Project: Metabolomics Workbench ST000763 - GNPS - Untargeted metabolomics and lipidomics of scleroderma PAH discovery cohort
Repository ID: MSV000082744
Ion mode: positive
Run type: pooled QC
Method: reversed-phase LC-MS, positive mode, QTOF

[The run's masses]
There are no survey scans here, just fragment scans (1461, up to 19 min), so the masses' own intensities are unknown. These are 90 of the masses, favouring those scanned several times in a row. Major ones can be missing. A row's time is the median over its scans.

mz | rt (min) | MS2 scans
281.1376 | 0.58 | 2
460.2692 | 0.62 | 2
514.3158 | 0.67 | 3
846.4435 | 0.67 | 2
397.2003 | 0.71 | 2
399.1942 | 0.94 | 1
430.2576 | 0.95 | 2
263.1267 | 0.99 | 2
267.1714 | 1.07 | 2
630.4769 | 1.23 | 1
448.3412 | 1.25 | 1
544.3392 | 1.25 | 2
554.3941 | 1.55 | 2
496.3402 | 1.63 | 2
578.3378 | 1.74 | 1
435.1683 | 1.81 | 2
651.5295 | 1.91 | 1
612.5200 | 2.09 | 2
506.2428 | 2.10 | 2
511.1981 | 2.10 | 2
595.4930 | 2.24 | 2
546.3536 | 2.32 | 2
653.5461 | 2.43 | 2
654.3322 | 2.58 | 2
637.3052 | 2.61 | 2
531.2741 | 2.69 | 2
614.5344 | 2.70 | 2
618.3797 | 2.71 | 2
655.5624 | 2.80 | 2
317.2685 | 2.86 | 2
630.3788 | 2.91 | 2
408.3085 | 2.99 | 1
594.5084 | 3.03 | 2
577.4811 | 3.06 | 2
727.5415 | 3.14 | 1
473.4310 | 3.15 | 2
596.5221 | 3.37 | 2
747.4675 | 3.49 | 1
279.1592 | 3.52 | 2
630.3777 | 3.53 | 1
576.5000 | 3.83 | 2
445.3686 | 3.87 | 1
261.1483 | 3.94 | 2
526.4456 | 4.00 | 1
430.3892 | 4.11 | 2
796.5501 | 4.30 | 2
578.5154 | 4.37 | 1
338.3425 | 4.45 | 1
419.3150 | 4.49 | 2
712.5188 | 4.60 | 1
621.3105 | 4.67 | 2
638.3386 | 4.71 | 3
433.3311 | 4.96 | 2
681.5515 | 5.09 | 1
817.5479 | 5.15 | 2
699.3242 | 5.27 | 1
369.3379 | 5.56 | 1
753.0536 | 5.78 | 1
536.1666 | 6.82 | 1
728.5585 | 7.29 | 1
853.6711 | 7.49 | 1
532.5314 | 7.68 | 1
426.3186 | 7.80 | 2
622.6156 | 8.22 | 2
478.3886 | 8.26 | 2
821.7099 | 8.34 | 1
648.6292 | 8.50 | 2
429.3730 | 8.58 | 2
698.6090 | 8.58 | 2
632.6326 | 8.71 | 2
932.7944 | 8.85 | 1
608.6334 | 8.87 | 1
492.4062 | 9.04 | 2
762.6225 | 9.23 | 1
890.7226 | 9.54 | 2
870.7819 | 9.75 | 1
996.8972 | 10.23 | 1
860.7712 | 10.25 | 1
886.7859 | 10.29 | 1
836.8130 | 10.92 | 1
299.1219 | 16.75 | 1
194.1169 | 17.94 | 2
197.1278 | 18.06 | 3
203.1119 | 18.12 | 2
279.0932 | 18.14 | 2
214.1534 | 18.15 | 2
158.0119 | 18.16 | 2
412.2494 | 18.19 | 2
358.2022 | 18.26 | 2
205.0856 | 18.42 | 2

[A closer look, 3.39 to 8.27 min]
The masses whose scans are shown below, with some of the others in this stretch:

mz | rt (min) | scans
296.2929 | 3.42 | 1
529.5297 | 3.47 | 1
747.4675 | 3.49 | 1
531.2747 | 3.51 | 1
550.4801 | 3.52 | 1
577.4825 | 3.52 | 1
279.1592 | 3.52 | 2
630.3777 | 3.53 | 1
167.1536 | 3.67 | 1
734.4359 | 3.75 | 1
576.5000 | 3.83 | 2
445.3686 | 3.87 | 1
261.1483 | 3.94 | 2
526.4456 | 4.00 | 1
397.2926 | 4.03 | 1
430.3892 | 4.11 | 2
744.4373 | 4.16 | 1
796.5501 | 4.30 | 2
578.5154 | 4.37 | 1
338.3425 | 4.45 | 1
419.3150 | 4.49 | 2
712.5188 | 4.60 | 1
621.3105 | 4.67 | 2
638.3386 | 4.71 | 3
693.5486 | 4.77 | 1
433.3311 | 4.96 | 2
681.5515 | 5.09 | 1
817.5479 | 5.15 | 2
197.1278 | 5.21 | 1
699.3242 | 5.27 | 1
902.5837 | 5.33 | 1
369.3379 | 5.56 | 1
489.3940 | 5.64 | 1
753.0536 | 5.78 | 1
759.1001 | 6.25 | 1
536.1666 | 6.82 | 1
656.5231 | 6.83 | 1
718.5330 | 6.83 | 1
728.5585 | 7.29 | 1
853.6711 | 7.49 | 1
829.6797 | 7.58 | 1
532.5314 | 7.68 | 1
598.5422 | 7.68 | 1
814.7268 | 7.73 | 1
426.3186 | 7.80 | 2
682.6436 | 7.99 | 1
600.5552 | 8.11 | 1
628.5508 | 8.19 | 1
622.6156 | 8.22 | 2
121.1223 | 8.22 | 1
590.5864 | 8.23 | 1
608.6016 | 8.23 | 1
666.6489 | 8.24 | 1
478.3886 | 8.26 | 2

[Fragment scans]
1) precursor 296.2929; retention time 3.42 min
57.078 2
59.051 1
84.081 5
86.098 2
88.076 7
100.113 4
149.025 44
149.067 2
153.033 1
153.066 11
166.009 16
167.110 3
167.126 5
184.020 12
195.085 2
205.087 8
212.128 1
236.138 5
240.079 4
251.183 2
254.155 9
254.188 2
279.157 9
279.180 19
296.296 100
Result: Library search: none. No formula scored well. By mass alone: 88.076 C4H10NO+, 86.098 C5H12N+, 84.081 C5H10N+.

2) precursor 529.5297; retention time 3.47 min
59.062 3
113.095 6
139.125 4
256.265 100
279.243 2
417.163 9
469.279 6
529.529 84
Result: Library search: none. Ranked ion formulas (unconfirmed): C32H69N2O3+, score 0.38.

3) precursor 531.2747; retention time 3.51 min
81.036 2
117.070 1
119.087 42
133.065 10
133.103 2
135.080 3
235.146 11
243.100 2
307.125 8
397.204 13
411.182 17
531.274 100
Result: Best ion formula, uncertain: C33H39O6+. This ion alone may not settle the call.
Fragment ions:
  m/z 531.274 C33H39O6+ precursor
  m/z 411.182 C24H27O6+
  m/z 397.204 C24H29O5+
  m/z 133.065 C9H9O+
  m/z 119.087 C9H11+

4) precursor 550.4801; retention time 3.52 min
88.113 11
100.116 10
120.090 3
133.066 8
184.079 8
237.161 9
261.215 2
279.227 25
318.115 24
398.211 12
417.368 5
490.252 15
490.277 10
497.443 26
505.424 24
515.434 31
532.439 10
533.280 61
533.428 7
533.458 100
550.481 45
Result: Best ion formula, uncertain: C34H64NO4+. This scan alone may not settle the call.

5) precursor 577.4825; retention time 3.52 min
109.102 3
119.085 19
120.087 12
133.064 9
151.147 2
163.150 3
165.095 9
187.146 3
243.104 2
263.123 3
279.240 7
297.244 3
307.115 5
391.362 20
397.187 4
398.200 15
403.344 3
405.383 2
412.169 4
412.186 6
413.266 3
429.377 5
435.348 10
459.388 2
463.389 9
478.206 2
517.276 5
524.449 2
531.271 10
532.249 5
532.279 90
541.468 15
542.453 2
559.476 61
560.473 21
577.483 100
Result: Best ion formula, uncertain: C36H65O5+. This scan alone may not settle the call.

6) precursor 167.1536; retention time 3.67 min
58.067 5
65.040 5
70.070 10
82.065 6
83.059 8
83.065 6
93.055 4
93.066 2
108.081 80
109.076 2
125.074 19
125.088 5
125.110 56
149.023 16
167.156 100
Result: Best ion formula, uncertain: C10H19N2+. This ion alone may not settle the call.

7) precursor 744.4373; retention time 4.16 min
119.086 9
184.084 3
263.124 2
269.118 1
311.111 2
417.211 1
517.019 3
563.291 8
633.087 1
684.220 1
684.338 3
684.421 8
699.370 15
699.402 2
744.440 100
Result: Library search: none. No formula scored well. Mass differences fit C2H4O2 to 684.421. By mass alone: 119.086 C9H11+.

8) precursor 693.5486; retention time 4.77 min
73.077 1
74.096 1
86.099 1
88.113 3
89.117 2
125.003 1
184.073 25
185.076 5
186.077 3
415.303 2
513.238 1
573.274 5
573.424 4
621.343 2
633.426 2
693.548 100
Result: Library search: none. No formula scored well. By mass alone: 88.113 C5H14N+, 74.096 C4H12N+, 73.077 C3H9N2+.

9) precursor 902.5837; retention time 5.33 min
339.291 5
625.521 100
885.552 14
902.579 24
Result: Best ion formula, uncertain: C45H85NNaO15+. This ion alone may not settle the call.
Fragment ions:
  m/z 902.579 C45H85NNaO15+ precursor
  m/z 339.291 C21H39O3+

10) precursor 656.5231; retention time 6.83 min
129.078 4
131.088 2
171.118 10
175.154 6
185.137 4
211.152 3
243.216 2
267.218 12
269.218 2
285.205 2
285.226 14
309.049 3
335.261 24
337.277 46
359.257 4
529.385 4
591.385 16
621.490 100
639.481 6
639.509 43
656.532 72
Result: The ion is best explained as C41H70NO5+.
Fragment ions:
  m/z 656.532 C41H70NO5+ precursor
  m/z 621.490 C41H65O4+
  m/z 337.277 C24H35N+•
  m/z 335.261 C24H33N+•
  m/z 171.118 C13H15+

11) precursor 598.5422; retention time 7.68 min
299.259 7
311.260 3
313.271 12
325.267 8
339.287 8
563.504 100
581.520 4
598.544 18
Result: C36H72NO5+; most likely C36H68O5 as [M+NH4]+. No structure assigned. Likely class: Glycerolipids.
Fragment ions:
  m/z 598.544 C36H72NO5+ precursor
  m/z 563.504 C36H67O4+
  m/z 299.259 C18H35O3+

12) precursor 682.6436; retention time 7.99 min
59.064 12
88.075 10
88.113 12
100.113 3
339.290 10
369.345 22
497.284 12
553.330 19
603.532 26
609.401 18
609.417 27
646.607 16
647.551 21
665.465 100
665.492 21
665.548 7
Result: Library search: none. No formula scored well. By mass alone: 88.113 C5H14N+, 88.075 C4H10NO+.

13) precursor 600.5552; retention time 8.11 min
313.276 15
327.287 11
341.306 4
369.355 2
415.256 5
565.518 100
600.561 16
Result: Best ion formula, uncertain: C36H74NO5+.
Fragment ions:
  m/z 600.561 C36H74NO5+ precursor
  m/z 565.518 C36H69O4+
  m/z 313.276 C19H37O3+

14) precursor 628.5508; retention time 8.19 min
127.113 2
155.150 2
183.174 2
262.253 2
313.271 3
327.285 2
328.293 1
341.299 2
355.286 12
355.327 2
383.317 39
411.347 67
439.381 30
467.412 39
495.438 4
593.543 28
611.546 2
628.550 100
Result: Composition C37H74NO6+; not identified further. Likely class: Glycerolipids.
Fragment ions:
  m/z 628.550 C37H74NO6+ precursor
  m/z 467.412 C29H55O4+
  m/z 439.381 C27H51O4+
  m/z 411.347 C25H47O4+
  m/z 383.317 C23H43O4+
  m/z 355.286 C21H39O4+

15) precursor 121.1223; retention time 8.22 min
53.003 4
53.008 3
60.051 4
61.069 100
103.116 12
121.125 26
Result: Best ion formula, uncertain: C6H17O2+. Some main peaks are unassigned, so the spectrum may be mixed.

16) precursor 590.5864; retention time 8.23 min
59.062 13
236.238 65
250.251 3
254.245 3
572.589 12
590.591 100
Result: Tentatively the lipid Cer 39:1;O2 (C39H77NO3, [M+H-H2O]+).
Fragment ions:
  m/z 590.591 C39H76NO2+ precursor
  m/z 236.238 C16H30N+

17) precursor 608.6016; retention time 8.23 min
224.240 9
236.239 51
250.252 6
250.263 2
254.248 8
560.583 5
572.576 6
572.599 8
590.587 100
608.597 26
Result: Appears at about the same time as scan 16, and the two masses fit one molecule, C39H77NO3, as [M+H-H2O]+ there and [M+H]+ here. Tentatively the lipid Cer 39:1;O2 (C39H77NO3, [M+H]+).
Fragment ions:
  m/z 608.597 C39H78NO3+ precursor
  m/z 590.587 C39H76NO2+
  m/z 572.576 C39H74NO+
  m/z 254.248 C16H32NO+
  m/z 250.252 C17H32N+
  m/z 236.239 C16H30N+

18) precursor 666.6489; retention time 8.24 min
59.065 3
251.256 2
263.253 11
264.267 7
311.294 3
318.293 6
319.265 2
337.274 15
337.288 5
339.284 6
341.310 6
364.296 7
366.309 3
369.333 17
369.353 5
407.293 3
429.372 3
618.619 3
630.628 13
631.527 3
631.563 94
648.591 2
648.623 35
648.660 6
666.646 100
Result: Reads as inorganic or metal-containing ion. This scan alone may not settle the call.

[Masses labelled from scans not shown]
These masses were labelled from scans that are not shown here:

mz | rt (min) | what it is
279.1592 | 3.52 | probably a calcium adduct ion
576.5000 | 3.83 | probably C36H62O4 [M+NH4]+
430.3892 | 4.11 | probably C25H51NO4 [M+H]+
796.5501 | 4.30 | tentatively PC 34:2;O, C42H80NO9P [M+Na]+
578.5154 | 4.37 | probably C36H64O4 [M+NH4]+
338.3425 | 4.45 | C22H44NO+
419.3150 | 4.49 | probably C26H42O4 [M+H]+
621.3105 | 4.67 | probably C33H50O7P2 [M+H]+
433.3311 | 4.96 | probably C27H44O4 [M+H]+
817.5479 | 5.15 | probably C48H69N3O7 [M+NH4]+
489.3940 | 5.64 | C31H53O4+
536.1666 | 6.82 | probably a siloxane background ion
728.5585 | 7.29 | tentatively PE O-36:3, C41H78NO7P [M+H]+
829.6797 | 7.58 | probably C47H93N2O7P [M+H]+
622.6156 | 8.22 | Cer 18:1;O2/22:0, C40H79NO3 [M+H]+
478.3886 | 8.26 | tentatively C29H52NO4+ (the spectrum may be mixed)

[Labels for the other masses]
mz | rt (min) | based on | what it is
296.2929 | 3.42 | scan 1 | no label
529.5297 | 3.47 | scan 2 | no label
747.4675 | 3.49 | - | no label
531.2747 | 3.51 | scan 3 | tentatively C33H39O6+
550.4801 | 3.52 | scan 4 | tentatively C34H64NO4+
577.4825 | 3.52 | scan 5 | tentatively C36H65O5+
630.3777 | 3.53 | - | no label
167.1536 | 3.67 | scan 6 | tentatively C10H19N2+
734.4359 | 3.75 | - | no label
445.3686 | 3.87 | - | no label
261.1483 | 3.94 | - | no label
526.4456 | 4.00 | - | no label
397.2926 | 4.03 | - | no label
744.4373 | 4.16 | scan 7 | no label
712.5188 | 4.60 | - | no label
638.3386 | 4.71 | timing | probably [M+NH4]+ of the molecule that gives 621.3105 (C33H50O7P2)
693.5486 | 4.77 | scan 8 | no label
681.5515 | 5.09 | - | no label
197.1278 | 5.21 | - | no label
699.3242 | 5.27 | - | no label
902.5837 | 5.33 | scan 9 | tentatively C45H85NNaO15+
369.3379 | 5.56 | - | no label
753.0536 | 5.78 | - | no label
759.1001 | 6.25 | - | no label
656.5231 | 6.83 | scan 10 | C41H70NO5+
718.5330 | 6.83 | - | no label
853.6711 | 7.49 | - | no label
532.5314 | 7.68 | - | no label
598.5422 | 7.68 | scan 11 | probably C36H68O5 [M+NH4]+
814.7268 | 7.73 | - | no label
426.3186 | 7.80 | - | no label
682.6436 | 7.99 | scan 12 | no label
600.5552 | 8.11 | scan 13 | tentatively C36H74NO5+
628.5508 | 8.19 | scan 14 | C37H74NO6+
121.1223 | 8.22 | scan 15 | tentatively C6H17O2+ (the spectrum may be mixed)
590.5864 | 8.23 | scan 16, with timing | probably [M+H-H2O]+ of the molecule that gives 608.6016 (tentatively Cer 39:1;O2)
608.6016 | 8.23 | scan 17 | tentatively Cer 39:1;O2, C39H77NO3 [M+H]+
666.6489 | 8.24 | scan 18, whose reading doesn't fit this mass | no label

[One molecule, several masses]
- At 4.67 min, 2 masses probably come from one molecule, C33H50O7P2: 621.3105 [M+H]+ and 638.3386 [M+NH4]+.
- At 8.23 min, 2 masses probably come from one molecule, tentatively Cer 39:1;O2 (C39H77NO3): 608.6016 [M+H]+ and 590.5864 [M+H-H2O]+.